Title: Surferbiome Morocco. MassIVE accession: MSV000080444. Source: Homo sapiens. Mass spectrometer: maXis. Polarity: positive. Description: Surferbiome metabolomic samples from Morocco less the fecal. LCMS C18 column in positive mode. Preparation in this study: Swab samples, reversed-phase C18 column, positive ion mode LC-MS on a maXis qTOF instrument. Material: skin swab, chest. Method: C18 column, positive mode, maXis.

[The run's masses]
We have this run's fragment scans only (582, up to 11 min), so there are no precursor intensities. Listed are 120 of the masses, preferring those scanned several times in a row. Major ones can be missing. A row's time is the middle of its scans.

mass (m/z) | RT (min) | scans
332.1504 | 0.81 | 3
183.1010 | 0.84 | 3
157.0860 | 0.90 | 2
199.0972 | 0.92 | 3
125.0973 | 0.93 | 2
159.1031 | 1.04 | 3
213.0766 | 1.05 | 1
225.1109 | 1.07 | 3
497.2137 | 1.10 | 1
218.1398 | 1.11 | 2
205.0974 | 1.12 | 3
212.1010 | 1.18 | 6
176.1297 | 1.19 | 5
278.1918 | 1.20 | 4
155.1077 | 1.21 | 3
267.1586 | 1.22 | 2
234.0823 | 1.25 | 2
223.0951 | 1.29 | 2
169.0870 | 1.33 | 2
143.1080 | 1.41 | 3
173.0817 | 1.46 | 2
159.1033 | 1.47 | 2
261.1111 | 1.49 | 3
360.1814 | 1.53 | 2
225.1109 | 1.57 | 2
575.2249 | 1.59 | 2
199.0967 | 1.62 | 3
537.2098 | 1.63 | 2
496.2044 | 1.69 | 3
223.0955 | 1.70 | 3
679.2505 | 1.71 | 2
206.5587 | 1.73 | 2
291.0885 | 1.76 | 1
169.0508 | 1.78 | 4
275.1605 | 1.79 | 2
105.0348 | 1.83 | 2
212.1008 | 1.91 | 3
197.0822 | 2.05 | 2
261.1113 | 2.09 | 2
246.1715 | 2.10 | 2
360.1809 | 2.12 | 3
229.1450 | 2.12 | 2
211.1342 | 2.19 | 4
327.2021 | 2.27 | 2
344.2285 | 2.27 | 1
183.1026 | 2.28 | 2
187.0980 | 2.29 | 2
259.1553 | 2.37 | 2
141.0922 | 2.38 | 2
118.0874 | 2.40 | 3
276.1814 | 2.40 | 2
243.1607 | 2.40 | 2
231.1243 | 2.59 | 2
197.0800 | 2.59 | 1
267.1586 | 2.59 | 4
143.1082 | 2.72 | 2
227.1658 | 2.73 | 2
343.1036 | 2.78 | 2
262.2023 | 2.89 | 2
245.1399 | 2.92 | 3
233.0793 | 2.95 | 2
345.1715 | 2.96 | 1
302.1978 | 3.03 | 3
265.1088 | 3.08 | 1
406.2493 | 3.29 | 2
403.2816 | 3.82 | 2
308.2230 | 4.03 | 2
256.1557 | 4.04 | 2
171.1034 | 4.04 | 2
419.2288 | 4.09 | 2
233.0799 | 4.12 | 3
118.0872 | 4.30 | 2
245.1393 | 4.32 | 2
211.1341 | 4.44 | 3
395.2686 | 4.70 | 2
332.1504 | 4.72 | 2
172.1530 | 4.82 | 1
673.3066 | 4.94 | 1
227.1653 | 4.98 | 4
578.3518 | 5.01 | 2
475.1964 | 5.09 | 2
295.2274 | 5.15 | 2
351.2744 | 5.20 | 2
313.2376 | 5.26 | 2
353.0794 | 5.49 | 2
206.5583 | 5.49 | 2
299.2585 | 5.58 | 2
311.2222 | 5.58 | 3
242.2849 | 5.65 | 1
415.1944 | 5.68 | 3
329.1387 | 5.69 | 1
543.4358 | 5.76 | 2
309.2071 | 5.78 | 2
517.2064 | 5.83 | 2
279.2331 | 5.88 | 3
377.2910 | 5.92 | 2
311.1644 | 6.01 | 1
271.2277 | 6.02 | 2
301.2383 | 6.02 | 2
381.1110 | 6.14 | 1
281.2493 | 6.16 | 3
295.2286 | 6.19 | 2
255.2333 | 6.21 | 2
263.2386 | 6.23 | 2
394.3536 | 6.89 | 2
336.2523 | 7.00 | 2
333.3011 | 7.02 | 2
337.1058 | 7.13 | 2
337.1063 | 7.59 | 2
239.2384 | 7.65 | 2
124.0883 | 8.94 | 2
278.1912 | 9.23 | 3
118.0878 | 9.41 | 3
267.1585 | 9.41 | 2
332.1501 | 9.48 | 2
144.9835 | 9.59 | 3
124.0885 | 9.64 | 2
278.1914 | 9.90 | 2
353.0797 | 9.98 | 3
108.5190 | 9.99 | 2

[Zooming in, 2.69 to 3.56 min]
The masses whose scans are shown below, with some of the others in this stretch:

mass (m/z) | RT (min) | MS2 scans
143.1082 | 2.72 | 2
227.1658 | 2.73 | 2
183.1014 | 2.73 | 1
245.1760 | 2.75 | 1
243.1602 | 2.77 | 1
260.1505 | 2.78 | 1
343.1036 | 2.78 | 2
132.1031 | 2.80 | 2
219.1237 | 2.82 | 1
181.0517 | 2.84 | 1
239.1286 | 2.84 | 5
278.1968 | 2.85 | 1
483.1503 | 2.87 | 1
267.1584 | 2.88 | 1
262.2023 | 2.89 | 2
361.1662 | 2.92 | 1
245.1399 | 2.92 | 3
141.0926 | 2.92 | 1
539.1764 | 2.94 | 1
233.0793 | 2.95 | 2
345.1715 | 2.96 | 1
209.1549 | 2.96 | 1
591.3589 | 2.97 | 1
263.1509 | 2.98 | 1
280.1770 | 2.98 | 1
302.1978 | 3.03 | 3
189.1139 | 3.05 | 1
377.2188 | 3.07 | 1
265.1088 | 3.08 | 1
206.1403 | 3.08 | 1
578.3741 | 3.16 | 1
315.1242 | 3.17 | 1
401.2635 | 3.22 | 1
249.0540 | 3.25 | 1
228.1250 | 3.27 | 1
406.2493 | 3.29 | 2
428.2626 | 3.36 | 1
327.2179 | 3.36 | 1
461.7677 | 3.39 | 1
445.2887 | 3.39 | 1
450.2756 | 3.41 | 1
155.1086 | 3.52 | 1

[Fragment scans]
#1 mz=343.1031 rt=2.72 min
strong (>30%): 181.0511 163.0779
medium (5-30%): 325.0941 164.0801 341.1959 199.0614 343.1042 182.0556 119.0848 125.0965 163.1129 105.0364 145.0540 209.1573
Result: Ion formula C15H19O9+; adduct and structure open.
Peak assignments: 119.0848: C9H11+; 125.0965: C8H13O+; 163.0779: C10H11O2+; 163.1129: C11H15O+; 181.0511: C9H9O4+; 199.0614: C9H11O5+; 325.0941: C15H17O8+ loss of H2O; 343.1042: C15H19O9+ (precursor)

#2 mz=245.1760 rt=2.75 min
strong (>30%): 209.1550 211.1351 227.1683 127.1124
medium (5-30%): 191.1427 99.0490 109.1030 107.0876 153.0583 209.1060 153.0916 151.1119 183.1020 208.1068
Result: Ion formula C13H25O4+; adduct and structure open.
Peak assignments: 107.0876: C8H11+; 109.1030: C8H13+; 127.1124: C8H15O+; 151.1119: C10H15O+; 183.1020: C10H15O3+; 191.1427: C13H19O+ loss of 3 H2O; 209.1550: C13H21O2+ loss of 2 H2O; 211.1351: C12H19O3+; 227.1683: C13H23O3+ loss of H2O

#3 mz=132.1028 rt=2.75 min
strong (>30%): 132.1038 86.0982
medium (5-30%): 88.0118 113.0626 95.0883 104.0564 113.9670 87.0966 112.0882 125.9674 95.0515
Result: C6H14NO2+; most likely C6H13NO2 as [M+H]+. No structure assigned. Class: Carboxylic acids and derivatives.
Candidates for C6H13NO2 [M+H]+, with the chance of each: Leucine, CC(C)CC(N)C(=O)O 34%; Isoleucine, CCC(C)C(N)C(=O)O 4%; not listed 62%
Peak assignments: 86.0982: C5H12N+ loss of CH2O2; 132.1038: C6H14NO2+ (precursor)

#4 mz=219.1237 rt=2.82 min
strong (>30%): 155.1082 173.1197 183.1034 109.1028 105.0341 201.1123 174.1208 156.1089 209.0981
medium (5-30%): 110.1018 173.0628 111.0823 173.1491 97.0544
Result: Tentative composition C10H19O5+.

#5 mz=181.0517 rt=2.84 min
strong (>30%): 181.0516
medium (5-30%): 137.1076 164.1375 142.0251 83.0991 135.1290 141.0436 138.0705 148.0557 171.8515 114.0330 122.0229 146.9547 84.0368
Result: Tentative composition C9H9O4+. This scan alone may not settle the call.

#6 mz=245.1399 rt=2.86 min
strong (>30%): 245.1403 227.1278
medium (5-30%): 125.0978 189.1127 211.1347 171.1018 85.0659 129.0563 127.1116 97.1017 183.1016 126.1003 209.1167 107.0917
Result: Tentative composition C12H21O5+.
Peak assignments: 85.0659: C5H9O+; 97.1017: C7H13+; 125.0978: C8H13O+; 127.1116: C8H15O+; 129.0563: C6H9O3+; 171.1018: C9H15O3+ loss of C3H6O2; 183.1016: C10H15O3+ loss of C2H6O2; 189.1127: C9H17O4+ loss of C3H4O; 227.1278: C12H19O4+ loss of H2O; 245.1403: C12H21O5+ (precursor)

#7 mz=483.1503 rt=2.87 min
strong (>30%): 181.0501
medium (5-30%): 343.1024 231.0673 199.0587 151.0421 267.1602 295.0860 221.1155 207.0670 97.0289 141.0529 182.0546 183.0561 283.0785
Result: C22H27O12+; most likely C22H26O12 as [M+H]+. No structure assigned. Class: Tannins. This scan alone may not settle the call.
Candidates for C22H26O12 [M+H]+, with the chance of each: 4-Hydroxy-2-methoxyphenol 1-O-(6-O-syringoyl)glucoside, COc1cc(O)ccc1OC1OC(COC(=O)c2cc(OC)c(O)c(OC)c2)C(O)C(O)C1O 16%; COc1cc(OC2OC(COC(=O)c3cc(OC)c(O)c(OC)c3)C(O)C(O)C2O)ccc1O 9%; not listed 75%
Peak assignments: 97.0289: C5H5O2+; 181.0501: C9H9O4+; 207.0670: C11H11O4+; 231.0673: C13H11O4+; 267.1602: C15H23O4+; 295.0860: C14H15O7+; 343.1024: C15H19O9+

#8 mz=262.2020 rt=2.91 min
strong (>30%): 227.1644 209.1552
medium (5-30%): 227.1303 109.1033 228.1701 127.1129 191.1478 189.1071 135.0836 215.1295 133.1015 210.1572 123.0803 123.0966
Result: Tentative composition C13H28NO4+.
Peak assignments: 109.1033: C8H13+; 123.0803: C8H11O+; 127.1129: C8H15O+; 133.1015: C10H13+; 209.1552: C13H21O2+ loss of 2 H2O + NH3; 227.1644: C13H23O3+ loss of H2O + NH3

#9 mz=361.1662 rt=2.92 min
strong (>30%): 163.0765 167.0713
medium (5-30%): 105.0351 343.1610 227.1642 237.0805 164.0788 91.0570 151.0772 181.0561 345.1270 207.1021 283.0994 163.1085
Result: Tentative composition C20H25O6+.

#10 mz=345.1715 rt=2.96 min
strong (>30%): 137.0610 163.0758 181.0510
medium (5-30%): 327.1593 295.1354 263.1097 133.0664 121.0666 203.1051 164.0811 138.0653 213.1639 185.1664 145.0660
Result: Ion formula C20H25O5+; adduct and structure open. Class: Dibenzylbutane lignans.
Peak assignments: 121.0666: C8H9O+; 133.0664: C9H9O+; 137.0610: C8H9O2+; 145.0660: C10H9O+; 163.0758: C10H11O2+; 181.0510: C9H9O4+; 213.1639: C16H21+; 263.1097: C18H15O2+; 295.1354: C19H19O3+; 327.1593: C20H23O4+ loss of H2O

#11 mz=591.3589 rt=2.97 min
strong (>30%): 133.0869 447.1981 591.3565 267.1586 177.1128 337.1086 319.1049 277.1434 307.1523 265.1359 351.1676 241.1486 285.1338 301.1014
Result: No confident formula. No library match.

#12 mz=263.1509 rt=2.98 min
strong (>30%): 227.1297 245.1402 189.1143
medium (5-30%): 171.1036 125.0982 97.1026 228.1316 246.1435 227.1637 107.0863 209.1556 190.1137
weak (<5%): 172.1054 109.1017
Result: Tentatively the lipid MG 9:1;O2 (C12H22O6, [M+H]+).
Peak assignments: 97.1026: C7H13+; 107.0863: C8H11+; 125.0982: C8H13O+; 171.1036: C9H15O3+ loss of C3H8O3; 189.1143: C9H17O4+ loss of C3H6O2; 227.1297: C12H19O4+ loss of 2 H2O; 245.1402: C12H21O5+ loss of H2O

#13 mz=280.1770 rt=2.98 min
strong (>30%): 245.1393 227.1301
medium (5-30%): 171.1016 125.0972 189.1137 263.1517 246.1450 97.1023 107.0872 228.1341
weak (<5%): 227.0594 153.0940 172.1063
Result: Elutes with scan 12, and the two masses fit one molecule, C12H22O6, as [M+H]+ there and [M+NH4]+ here. That would make the ion C12H26NO6+.
Peak assignments: 97.1023: C7H13+; 107.0872: C8H11+; 125.0972: C8H13O+; 171.1016: C9H15O3+; 189.1137: C9H17O4+ loss of C3H9NO2; 227.1301: C12H19O4+ loss of 2 H2O + NH3; 245.1393: C12H21O5+ loss of H2O + NH3; 263.1517: C12H23O6+ loss of NH3

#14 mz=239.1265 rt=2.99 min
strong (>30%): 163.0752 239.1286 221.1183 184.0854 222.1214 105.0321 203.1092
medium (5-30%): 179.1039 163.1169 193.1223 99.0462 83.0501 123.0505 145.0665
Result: Tentative composition C11H20NaO4+. The call may need more than this one scan.

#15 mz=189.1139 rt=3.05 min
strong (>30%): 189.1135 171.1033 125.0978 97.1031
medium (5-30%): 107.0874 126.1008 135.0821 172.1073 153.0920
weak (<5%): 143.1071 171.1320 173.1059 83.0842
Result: Neutral formula C9H16O4 ([M+H]+); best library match Azelaic acid, SMILES O=C(O)CCCCCCCC(=O)O. Shorthand FA 9:1;O2.
Peak assignments: 97.1031: C7H13+ loss of C2H4O4; 107.0874: C8H11+; 125.0978: C8H13O+ loss of CH2O2 + H2O; 135.0821: C9H11O+ loss of 3 H2O; 143.1071: C8H15O2+ loss of CH2O2; 153.0920: C9H13O2+ loss of 2 H2O; 171.1033: C9H15O3+ loss of H2O; 189.1135: C9H17O4+ (precursor)

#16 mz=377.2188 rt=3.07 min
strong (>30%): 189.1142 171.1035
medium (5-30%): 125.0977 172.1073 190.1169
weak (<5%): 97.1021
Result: Comes out with scan 15, and together they fit one molecule, C9H16O4, as [M+H]+ there and [2M+H]+ here. That would make the ion C18H33O8+.
Peak assignments: 97.1021: C7H13+; 125.0977: C8H13O+; 171.1035: C9H15O3+; 189.1142: C9H17O4+

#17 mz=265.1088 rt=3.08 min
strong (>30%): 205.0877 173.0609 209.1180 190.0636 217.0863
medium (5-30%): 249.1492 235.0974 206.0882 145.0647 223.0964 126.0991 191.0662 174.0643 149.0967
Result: Ion formula C14H17O5+; adduct and structure open.
Peak assignments: 145.0647: C10H9O+; 149.0967: C10H13O+; 173.0609: C11H9O2+ loss of C3H8O3; 205.0877: C12H13O3+ loss of C2H4O2; 209.1180: C12H17O3+ loss of C2O2; 217.0863: C13H13O3+ loss of CH4O2; 223.0964: C12H15O4+ loss of C2H2O; 235.0974: C13H15O4+ loss of CH2O

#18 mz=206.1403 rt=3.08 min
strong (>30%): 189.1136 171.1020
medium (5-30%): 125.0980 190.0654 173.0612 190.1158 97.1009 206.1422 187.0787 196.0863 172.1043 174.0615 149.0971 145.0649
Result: Elutes with scan 15, and the two masses fit one molecule, C9H16O4, as [M+H]+ there and [M+NH4]+ here. So this ion is probably C9H20NO4+.
Peak assignments: 97.1009: C7H13+; 125.0980: C8H13O+; 171.1020: C9H15O3+ loss of H2O + NH3; 189.1136: C9H17O4+ loss of NH3; 206.1422: C9H20NO4+ (precursor)

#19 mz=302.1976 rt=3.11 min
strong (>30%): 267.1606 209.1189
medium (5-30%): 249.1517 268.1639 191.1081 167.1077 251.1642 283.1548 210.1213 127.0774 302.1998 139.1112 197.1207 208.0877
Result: C15H28NO5+; most likely C15H24O5 as [M+NH4]+. No structure assigned.
Peak assignments: 127.0774: C7H11O2+; 139.1112: C9H15O+; 167.1077: C10H15O2+; 191.1081: C12H15O2+; 197.1207: C11H17O3+; 209.1189: C12H17O3+; 249.1517: C15H21O3+ loss of 2 H2O + NH3; 267.1606: C15H23O4+ loss of H2O + NH3; 302.1998: C15H28NO5+ (precursor)

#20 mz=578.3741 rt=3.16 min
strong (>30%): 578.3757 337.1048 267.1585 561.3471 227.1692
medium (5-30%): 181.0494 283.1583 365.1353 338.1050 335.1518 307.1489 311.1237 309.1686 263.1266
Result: Neutral losses: NH3 to 561.3471. No confident formula. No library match.

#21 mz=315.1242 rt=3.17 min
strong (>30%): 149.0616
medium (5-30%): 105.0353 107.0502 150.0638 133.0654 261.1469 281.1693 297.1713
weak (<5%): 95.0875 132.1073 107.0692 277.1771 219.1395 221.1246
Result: Likely Diethylene glycol dibenzoate, O=C(OCCOCCOC(=O)c1ccccc1)c1ccccc1 (C18H18O5, [M+H]+). Class: Benzene and substituted derivatives.
Candidates for C18H18O5 [M+H]+, with the chance of each: Diethylene glycol dibenzoate, O=C(OCCOCCOC(=O)c1ccccc1)c1ccccc1 85%; not listed 15%
Peak assignments: 95.0875: C7H11+; 105.0353: C7H5O+ benzoyl; 107.0502: C7H7O+ (piece *C(=O)c1ccccc1); 133.0654: C9H9O+; 149.0616: C9H9O2+ (piece *CCOC(=O)c1ccccc1)

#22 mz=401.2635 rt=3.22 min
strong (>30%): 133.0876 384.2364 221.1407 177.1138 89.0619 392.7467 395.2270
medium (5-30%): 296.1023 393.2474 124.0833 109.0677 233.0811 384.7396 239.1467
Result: Neutral losses: NH3 to 384.2364. Low-mass fragments fit 89.0619 C4H9O2+. Possible markers: 89.0619 (polyethylene glycol unit). No confident formula. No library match.

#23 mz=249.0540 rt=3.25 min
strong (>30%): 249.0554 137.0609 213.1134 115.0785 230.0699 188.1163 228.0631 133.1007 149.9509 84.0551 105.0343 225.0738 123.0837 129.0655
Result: Ion formula C11H14KO4+; adduct and structure open. This ion alone may not settle the call. Some main peaks are unassigned, so the spectrum may be mixed.

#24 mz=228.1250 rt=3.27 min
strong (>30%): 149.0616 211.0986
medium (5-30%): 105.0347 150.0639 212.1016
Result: Likely 2-(2-Hydroxyethoxy)ethyl benzoate, O=C(OCCOCCO)c1ccccc1 (C11H14O4, [M+NH4]+). Class: Benzene and substituted derivatives.
Candidates for C11H14O4 [M+NH4]+, with the chance of each: 2-(2-Hydroxyethoxy)ethyl benzoate, O=C(OCCOCCO)c1ccccc1 81%; not listed 19%
Peak assignments: 105.0347: C7H5O+ benzoyl; 149.0616: C9H9O2+ (piece *CCOC(=O)c1ccccc1); 211.0986: C11H15O4+ loss of NH3

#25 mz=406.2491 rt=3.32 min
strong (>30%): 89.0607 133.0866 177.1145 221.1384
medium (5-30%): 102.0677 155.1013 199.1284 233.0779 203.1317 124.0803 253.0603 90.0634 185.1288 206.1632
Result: Low-mass fragments fit 89.0607 C4H9O2+. Possible markers: 89.0607 (polyethylene glycol unit). No confident formula. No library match.

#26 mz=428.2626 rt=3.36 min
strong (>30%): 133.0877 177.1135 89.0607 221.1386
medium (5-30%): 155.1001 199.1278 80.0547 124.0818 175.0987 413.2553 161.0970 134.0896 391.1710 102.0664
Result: Low-mass fragments fit 89.0607 C4H9O2+. Possible markers: 89.0607 (polyethylene glycol unit). No confident formula. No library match.

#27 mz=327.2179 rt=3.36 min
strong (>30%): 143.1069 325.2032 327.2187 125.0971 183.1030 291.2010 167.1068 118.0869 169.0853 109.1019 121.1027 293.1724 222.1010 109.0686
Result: Tentative composition C18H31O5+.

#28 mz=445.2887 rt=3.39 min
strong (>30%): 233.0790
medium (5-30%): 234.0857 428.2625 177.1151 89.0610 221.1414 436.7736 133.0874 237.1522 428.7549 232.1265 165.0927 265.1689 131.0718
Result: Neutral losses: NH3 to 428.2625. Low-mass fragments fit 89.0610 C4H9O2+. Tentative formulas, best first: C21H41N4O4S+ 0.15. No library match.

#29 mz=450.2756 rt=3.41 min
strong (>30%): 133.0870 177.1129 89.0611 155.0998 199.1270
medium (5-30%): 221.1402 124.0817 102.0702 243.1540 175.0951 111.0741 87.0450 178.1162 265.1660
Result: Low-mass fragments fit 89.0611 C4H9O2+, 87.0450 C4H7O2+. Possible markers: 89.0611 (polyethylene glycol unit). No confident formula. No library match.

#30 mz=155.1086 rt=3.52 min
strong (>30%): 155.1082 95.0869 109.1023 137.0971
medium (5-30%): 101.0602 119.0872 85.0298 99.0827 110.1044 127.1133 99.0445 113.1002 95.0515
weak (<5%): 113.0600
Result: C9H15O2+; most likely C9H14O2 as [M+H]+. No structure assigned.
Candidates for C9H14O2 [M+H]+, with the chance of each: 5-pent-1-enyloxolan-2-one, CCCC=CC1CCC(=O)O1 14%; 5-(3-methylbut-1-enyl)oxolan-2-one, CC(C)C=CC1CCC(=O)O1 4%; not listed 82%
Peak assignments: 85.0298: C4H5O2+ loss of C5H10; 95.0515: C6H7O+ loss of C3H8O; 95.0869: C7H11+ loss of C2H4O2; 99.0445: C5H7O2+ loss of C4H8; 99.0827: C6H11O+ loss of C3H4O; 101.0602: C5H9O2+ loss of C4H6; 109.1023: C8H13+ loss of CH2O2; 113.0600: C6H9O2+ loss of C3H6; 119.0872: C9H11+ loss of 2 H2O; 127.1133: C8H15O+ loss of CO; 137.0971: C9H13O+ loss of H2O; 155.1082: C9H15O2+ (precursor)

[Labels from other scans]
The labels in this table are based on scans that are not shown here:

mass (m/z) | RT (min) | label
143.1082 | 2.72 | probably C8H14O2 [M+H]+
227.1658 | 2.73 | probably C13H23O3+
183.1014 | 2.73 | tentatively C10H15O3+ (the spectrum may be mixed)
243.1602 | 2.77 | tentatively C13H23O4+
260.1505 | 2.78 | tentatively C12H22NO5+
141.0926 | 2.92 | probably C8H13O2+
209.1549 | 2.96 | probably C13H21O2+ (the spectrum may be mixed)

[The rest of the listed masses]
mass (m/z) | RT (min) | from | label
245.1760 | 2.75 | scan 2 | C13H25O4+
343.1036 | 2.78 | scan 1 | C15H19O9+
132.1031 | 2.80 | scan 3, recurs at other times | probably C6H13NO2 [M+H]+ (perhaps background, or a peak's tail)
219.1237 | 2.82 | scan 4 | tentatively C10H19O5+
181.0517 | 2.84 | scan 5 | tentatively C9H9O4+
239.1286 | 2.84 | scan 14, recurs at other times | tentatively C11H20NaO4+ (perhaps background, or a peak's tail)
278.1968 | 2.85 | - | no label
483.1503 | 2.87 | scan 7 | probably C22H26O12 [M+H]+
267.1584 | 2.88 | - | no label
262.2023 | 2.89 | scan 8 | tentatively C13H28NO4+
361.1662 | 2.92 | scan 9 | tentatively C20H25O6+
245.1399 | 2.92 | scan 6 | tentatively C12H21O5+
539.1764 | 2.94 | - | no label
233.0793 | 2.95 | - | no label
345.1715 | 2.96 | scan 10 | C20H25O5+
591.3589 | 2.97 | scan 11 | no label
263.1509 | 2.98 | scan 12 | tentatively MG 9:1;O2, C12H22O6 [M+H]+
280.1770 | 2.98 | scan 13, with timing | probably [M+NH4]+ of the molecule that gives 263.1509 (tentatively MG 9:1;O2)
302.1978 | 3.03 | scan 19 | probably C15H24O5 [M+NH4]+
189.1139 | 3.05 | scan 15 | putatively Azelaic acid, C9H16O4 [M+H]+
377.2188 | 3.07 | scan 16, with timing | probably [2M+H]+ of the molecule that gives 189.1139 (putatively Azelaic acid)
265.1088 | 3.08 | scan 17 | C14H17O5+
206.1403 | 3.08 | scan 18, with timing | probably [M+NH4]+ of the molecule that gives 189.1139 (putatively Azelaic acid)
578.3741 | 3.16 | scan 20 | no label
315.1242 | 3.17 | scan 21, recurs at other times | likely Diethylene glycol dibenzoate, C18H18O5 [M+H]+, usually a lab contaminant (perhaps background, or a peak's tail)
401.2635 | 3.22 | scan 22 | no label
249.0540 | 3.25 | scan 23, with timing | probably [M+K]+ of the molecule that gives 228.1250 (likely 2-(2-Hydroxyethoxy)ethyl benzoate), usually a lab contaminant
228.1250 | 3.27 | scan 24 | likely 2-(2-Hydroxyethoxy)ethyl benzoate, C11H14O4 [M+NH4]+, usually a lab contaminant
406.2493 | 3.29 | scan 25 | no label
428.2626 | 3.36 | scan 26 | no label
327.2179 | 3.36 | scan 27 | tentatively C18H31O5+
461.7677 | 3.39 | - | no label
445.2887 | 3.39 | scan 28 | no label
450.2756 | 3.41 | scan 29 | no label
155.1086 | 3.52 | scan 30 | probably C9H14O2 [M+H]+

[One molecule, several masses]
- At 2.98 min, 2 masses probably come from one molecule, tentatively MG 9:1;O2 (C12H22O6): 263.1509 [M+H]+ and 280.1770 [M+NH4]+.
- At 3.05 min, 3 masses probably come from one molecule, putatively Azelaic acid (C9H16O4): 189.1139 [M+H]+, 206.1403 [M+NH4]+ and 377.2188 [2M+H]+.
- At 3.27 min, 2 masses probably come from one molecule, likely 2-(2-Hydroxyethoxy)ethyl benzoate (C11H14O4), usually a lab contaminant: 228.1250 [M+NH4]+ and 249.0540 [M+K]+.